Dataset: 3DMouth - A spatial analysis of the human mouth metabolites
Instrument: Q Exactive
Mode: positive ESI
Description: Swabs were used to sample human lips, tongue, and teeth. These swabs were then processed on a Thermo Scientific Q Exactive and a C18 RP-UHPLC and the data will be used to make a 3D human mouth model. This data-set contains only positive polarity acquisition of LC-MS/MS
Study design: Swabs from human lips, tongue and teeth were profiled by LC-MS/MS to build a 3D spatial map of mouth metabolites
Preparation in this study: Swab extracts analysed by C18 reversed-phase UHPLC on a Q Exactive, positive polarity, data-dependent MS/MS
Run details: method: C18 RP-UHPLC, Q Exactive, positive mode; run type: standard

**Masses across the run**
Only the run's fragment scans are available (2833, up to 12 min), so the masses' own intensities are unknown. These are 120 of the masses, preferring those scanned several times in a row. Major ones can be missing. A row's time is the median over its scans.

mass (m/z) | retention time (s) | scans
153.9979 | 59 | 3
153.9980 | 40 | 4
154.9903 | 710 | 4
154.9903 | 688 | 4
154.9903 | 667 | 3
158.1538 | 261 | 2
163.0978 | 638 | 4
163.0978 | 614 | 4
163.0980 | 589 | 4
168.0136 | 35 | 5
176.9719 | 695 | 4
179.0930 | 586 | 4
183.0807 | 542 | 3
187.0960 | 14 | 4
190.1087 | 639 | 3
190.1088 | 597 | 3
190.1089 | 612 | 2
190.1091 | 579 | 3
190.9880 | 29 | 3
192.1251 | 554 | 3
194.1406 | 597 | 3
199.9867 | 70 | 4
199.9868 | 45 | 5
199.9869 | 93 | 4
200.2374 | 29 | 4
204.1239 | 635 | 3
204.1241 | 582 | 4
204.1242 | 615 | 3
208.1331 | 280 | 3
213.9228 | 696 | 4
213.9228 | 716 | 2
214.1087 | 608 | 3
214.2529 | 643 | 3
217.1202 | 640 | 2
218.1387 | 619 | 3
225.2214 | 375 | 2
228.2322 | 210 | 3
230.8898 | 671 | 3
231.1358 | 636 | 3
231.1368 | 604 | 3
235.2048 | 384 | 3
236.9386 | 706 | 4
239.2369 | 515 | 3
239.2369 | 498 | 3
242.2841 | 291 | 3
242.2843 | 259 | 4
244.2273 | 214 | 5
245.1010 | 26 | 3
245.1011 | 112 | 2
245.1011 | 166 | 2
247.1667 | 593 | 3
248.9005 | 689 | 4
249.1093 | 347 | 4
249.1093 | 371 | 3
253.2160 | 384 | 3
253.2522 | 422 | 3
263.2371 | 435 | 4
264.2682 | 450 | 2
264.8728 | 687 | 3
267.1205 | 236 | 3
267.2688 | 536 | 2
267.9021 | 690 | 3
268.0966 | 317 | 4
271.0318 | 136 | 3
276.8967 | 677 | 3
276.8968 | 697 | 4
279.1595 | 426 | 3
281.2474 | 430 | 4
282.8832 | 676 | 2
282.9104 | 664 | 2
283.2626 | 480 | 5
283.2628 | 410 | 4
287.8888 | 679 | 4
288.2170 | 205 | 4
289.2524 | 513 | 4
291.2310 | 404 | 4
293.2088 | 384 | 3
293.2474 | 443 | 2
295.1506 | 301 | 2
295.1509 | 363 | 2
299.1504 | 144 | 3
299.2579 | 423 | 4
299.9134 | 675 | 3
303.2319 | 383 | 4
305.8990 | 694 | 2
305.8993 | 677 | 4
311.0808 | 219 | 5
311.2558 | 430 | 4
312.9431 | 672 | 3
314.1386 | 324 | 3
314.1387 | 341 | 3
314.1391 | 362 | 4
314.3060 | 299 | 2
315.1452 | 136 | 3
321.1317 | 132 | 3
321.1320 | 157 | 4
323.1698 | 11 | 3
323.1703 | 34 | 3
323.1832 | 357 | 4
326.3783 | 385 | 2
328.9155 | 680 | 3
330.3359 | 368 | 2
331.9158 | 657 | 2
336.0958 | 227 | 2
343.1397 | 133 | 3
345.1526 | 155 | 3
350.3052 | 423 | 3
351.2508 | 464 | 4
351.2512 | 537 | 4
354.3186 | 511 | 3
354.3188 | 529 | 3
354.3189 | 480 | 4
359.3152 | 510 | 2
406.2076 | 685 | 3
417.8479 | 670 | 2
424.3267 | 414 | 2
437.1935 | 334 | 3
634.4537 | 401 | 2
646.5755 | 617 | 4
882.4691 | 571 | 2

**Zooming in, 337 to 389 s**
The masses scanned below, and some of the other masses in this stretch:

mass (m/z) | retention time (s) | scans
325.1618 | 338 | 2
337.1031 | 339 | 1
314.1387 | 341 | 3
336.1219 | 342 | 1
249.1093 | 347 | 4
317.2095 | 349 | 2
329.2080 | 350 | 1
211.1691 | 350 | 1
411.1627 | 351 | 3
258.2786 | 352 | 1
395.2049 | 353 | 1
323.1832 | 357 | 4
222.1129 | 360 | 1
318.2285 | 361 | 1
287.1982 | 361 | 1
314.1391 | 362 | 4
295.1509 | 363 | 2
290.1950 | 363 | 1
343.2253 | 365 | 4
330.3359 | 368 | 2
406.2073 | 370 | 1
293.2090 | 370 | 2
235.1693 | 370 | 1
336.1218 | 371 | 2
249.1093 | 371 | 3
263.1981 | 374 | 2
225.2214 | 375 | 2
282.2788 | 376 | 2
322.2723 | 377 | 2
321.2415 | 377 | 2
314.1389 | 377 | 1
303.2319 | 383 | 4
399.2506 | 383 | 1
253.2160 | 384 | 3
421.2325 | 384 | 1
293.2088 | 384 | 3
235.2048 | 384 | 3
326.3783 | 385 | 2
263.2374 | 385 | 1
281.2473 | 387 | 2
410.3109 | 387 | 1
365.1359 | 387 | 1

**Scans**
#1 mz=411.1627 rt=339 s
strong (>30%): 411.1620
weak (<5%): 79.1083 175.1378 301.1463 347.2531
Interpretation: Ion formula probably C18H28NaO9+. Another ion of the same compound would help confirm this.

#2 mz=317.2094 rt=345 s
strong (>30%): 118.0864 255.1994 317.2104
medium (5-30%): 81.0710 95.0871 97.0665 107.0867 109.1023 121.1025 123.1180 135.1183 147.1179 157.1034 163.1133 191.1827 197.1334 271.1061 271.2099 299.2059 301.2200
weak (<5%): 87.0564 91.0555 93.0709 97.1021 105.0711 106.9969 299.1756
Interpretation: The ion is C20H29O3+. A better scan would help confirm this. Some main peaks are unassigned, so the spectrum may be mixed.

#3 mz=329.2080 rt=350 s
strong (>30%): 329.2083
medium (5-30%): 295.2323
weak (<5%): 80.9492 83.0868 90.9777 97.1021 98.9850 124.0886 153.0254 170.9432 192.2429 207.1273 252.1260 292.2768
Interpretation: Fragments with one fitting formula: 97.1021 C7H13+, 83.0868 C6H11+.

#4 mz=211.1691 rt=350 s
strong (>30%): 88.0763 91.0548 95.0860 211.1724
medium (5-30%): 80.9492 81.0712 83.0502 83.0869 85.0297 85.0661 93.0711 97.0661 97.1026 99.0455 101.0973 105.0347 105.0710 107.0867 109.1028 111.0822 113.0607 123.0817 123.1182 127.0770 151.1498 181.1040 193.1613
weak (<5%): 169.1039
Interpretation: Fragments with one fitting formula: 151.1498 C11H19+, 127.0770 C7H11O2+, 123.1182 C9H15+, 111.0822 C7H11O+, 109.1028 C8H13+, 107.0867 C8H11+, 99.0455 C5H7O2+, 97.1026 C7H13+, 97.0661 C6H9O+, 95.0860 C7H11+, 93.0711 C7H9+, 85.0661 C5H9O+, 85.0297 C4H5O2+, 83.0869 C6H11+, 81.0712 C6H9+.

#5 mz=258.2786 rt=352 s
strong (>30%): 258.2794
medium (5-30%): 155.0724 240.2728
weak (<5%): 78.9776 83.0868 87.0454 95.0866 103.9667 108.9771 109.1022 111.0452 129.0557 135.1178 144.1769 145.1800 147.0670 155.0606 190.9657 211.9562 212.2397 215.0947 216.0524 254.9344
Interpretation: Unassigned.

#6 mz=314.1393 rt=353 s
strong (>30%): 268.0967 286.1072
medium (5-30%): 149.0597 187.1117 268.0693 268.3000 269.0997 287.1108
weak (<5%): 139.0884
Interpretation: [M+H]+ of C18H19NO4, probably Coumarin 314, CCOC(=O)c1cc2cc3c4c(c2oc1=O)CCCN4CCC3.
Peak assignments:
  149.0597 C9H9O2+ (C9H11NO2 lost)
  187.1117 C13H15O+ (C5H5NO3 lost)
  268.0967 C16H14NO3+ (C2H6O lost)
  286.1072 C16H16NO4+ (C2H4 lost)
Chance of each structure for C18H19NO4 [M+H]+:
  0.72 Coumarin 314, CCOC(=O)c1cc2cc3c4c(c2oc1=O)CCCN4CCC3
  0.28 not listed

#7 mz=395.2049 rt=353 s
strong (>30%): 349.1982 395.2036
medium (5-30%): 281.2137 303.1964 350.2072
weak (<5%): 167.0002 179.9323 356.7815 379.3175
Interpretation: Ion formula probably C19H32NaO7+.
Peak assignments:
  281.2137 C17H29O3+ (C2H3NaO4 lost)
  349.1982 C18H30NaO5+ (CH2O2 lost)
  395.2036 C19H32NaO7+ (precursor)

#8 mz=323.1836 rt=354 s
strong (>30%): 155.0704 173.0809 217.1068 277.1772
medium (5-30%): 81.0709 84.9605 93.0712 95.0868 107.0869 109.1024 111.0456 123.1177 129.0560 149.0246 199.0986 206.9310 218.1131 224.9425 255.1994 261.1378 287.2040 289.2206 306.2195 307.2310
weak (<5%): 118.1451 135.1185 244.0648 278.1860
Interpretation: Losses from the precursor: CH2O2 to 277.1772. Fragments with one fitting formula: 123.1177 C9H15+, 111.0456 C6H7O2+, 109.1024 C8H13+, 107.0869 C8H11+, 95.0868 C7H11+, 93.0712 C7H9+, 81.0709 C6H9+. Formula candidates: C13H27N2O7+, score 0.11.

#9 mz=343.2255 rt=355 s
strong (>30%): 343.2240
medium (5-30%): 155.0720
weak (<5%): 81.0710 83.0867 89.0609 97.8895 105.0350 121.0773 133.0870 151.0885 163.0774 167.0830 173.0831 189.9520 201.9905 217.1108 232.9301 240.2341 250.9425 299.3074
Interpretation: Ion formula probably C20H32NaO3+. A better scan would help confirm this.

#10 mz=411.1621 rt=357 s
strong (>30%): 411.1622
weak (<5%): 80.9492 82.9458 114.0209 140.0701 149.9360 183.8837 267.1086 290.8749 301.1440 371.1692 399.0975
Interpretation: The ion is C18H28NaO9+. Another ion of the same compound would help confirm this.

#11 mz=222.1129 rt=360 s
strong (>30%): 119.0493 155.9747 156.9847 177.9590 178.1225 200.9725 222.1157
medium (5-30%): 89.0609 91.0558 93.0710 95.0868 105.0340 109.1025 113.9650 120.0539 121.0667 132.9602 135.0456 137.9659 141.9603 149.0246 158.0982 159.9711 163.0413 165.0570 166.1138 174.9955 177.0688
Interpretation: Ion formula probably C12H16NO3+. A better scan would help confirm this.

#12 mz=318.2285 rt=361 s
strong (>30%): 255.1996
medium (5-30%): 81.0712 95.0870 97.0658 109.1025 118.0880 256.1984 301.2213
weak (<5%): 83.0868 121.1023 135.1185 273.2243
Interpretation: Fragments with one fitting formula: 118.0880 C5H12NO2+, 109.1025 C8H13+, 95.0870 C7H11+, 81.0712 C6H9+.

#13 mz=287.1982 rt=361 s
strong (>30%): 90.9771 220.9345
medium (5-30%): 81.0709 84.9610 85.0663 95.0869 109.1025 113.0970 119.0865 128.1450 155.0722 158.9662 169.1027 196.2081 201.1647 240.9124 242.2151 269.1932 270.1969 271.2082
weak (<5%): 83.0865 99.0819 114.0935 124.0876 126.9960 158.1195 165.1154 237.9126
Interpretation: The ion is C19H27O2+. A better scan would help confirm this. Some main peaks are unassigned, so the spectrum may be mixed.

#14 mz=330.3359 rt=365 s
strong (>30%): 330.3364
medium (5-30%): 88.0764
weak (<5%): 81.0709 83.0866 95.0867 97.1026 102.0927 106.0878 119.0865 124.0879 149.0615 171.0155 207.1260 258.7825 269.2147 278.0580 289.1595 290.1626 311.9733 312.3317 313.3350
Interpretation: The ion is C20H44NO2+.

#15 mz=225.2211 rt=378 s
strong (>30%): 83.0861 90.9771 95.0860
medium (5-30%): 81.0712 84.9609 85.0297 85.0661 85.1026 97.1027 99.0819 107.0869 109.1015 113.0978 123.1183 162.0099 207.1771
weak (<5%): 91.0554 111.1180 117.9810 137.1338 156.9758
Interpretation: C15H29O+; most likely C15H28O as [M+H]+. No structure assigned.
Peak assignments:
  81.0712 C6H9+ (C9H20O lost)
  83.0861 C6H11+ (C9H18O lost)
  85.0661 C5H9O+ (C10H20 lost)
  85.1026 C6H13+ (C9H16O lost)
  95.0860 C7H11+ (C8H18O lost)
  97.1027 C7H13+ (C8H16O lost)
  99.0819 C6H11O+ (C9H18 lost)
  107.0869 C8H11+
  109.1015 C8H13+ (C7H16O lost)
  111.1180 C8H15+ (C7H14O lost)
  113.0978 C7H13O+ (C8H16 lost)
  123.1183 C9H15+ (C6H14O lost)
  137.1338 C10H17+ (C5H12O lost)
Chance of each structure for C15H28O [M+H]+:
  0.08 Cyclopentadecanone, O=C1CCCCCCCCCCCCCC1
  0.03 Pentadec-8-en-2-one, CCCCCCC=CCCCCCC(C)=O
  0.89 not listed

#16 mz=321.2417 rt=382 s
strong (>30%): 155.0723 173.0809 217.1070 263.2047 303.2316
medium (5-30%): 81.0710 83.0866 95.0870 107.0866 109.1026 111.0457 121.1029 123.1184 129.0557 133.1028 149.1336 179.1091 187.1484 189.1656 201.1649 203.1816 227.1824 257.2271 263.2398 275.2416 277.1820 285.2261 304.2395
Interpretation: The ion is C20H33O3+. A better scan would help confirm this.

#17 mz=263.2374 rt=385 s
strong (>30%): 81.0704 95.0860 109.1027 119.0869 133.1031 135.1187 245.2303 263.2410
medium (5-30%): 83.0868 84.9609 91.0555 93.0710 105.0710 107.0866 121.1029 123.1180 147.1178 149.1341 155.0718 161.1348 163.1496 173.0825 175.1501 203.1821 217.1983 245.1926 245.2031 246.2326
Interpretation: Fragments with one fitting formula: 163.1496 C12H19+, 149.1341 C11H17+, 147.1178 C11H15+, 135.1187 C10H15+, 123.1180 C9H15+, 121.1029 C9H13+, 119.0869 C9H11+, 109.1027 C8H13+, 107.0866 C8H11+, 105.0710 C8H9+, 95.0860 C7H11+, 93.0710 C7H9+, 91.0555 C7H7+, 83.0868 C6H11+, 81.0704 C6H9+.

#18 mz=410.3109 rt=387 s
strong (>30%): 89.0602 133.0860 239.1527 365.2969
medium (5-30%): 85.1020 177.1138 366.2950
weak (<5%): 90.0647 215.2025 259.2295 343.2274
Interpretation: Formula candidates: C20H44NO7+, score 0.52. Top candidate: [M+NH4]+ of C20H40O7. If C20H44NO7+: fragments: 259.2295 C15H31O3+, 215.2025 C13H27O2+, 177.1138 C8H17O4+, 133.0860 C6H13O3+, 89.0602 C4H9O2+, 85.1020 C6H13+.

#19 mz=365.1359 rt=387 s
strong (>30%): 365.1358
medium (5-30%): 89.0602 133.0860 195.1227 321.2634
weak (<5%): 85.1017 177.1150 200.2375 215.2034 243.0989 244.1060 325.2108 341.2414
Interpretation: Tentatively Di(propylene glycol) dibenzoate, CC(COCC(C)OC(=O)c1ccccc1)OC(=O)c1ccccc1 or a related isomer (C20H22O5, [M+Na]+).
Peak assignments:
  85.1017 C6H13+
  243.0989 C13H16NaO3+ (C7H6O2 lost)
  365.1358 C20H22NaO5+ (precursor)
Chance of each structure for C20H22O5 [M+Na]+:
  0.12 Di(propylene glycol) dibenzoate, CC(COCC(C)OC(=O)c1ccccc1)OC(=O)c1ccccc1
  0.05 3-(3-benzoyloxypropoxy)propyl benzoate, O=C(OCCCOCCCOC(=O)c1ccccc1)c1ccccc1
  0.83 not listed

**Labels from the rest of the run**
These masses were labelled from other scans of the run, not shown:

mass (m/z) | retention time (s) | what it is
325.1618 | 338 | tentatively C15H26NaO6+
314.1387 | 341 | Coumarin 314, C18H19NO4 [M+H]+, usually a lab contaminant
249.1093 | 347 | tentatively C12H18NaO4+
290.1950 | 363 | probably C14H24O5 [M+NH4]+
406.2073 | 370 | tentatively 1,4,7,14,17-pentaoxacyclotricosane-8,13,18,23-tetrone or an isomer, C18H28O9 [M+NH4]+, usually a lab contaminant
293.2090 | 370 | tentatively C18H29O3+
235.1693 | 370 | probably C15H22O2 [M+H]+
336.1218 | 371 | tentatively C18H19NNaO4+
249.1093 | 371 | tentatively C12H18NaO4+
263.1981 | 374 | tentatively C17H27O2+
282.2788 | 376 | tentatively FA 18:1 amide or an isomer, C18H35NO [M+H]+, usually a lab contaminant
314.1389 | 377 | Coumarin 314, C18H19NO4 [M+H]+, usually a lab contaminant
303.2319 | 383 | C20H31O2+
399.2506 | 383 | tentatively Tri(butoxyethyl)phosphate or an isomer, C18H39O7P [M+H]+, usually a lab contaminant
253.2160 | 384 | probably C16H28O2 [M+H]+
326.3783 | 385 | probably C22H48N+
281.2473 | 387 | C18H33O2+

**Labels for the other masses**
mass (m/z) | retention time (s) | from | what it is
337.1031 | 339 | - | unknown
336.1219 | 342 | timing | probably [M+Na]+ of the molecule that gives 314.1387 (Coumarin 314), usually a lab contaminant
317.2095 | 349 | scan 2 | probably C20H29O3+ (the spectrum may be mixed)
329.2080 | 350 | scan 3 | unknown
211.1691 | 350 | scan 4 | unknown
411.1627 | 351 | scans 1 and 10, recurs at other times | tentatively C18H28NaO9+ (perhaps background, or a peak's tail)
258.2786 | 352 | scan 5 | unknown
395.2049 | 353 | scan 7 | tentatively C19H32NaO7+
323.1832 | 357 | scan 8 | unknown
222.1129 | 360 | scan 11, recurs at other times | tentatively C12H16NO3+ (perhaps background, or a peak's tail)
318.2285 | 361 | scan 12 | unknown
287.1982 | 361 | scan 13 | probably C19H27O2+ (the spectrum may be mixed)
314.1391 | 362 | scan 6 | likely Coumarin 314, C18H19NO4 [M+H]+, usually a lab contaminant
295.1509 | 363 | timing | probably [M+Na]+ of the molecule that gives 290.1950 (C14H24O5)
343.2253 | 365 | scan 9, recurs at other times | tentatively C20H32NaO3+ (perhaps background, or a peak's tail)
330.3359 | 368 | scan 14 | probably C20H44NO2+
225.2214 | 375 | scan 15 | probably C15H28O [M+H]+
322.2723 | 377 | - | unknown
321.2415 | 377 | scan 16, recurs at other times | probably C20H33O3+ (perhaps background, or a peak's tail)
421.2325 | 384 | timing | probably [M+Na]+ of the molecule that gives 399.2506 (tentatively Tri(butoxyethyl)phosphate or an isomer), usually a lab contaminant
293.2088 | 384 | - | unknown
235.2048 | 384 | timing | probably [M+H-H2O]+ of the molecule that gives 253.2160 (C16H28O2)
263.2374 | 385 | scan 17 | unknown
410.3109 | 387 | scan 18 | unknown
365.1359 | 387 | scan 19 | tentatively Di(propylene glycol) dibenzoate or an isomer, C20H22O5 [M+Na]+, usually a lab contaminant

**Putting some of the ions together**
- At 341 s, 2 masses probably come from one molecule, Coumarin 314 (C18H19NO4), usually a lab contaminant: 314.1387 [M+H]+ and 336.1219 [M+Na]+.
- At 363 s, 2 masses probably come from one molecule, C14H24O5: 290.1950 [M+NH4]+ and 295.1509 [M+Na]+.
- At 383 s, 2 masses probably come from one molecule, tentatively Tri(butoxyethyl)phosphate or an isomer (C18H39O7P), usually a lab contaminant: 399.2506 [M+H]+ and 421.2325 [M+Na]+.
- At 384 s, 2 masses probably come from one molecule, C16H28O2: 253.2160 [M+H]+ and 235.2048 [M+H-H2O]+.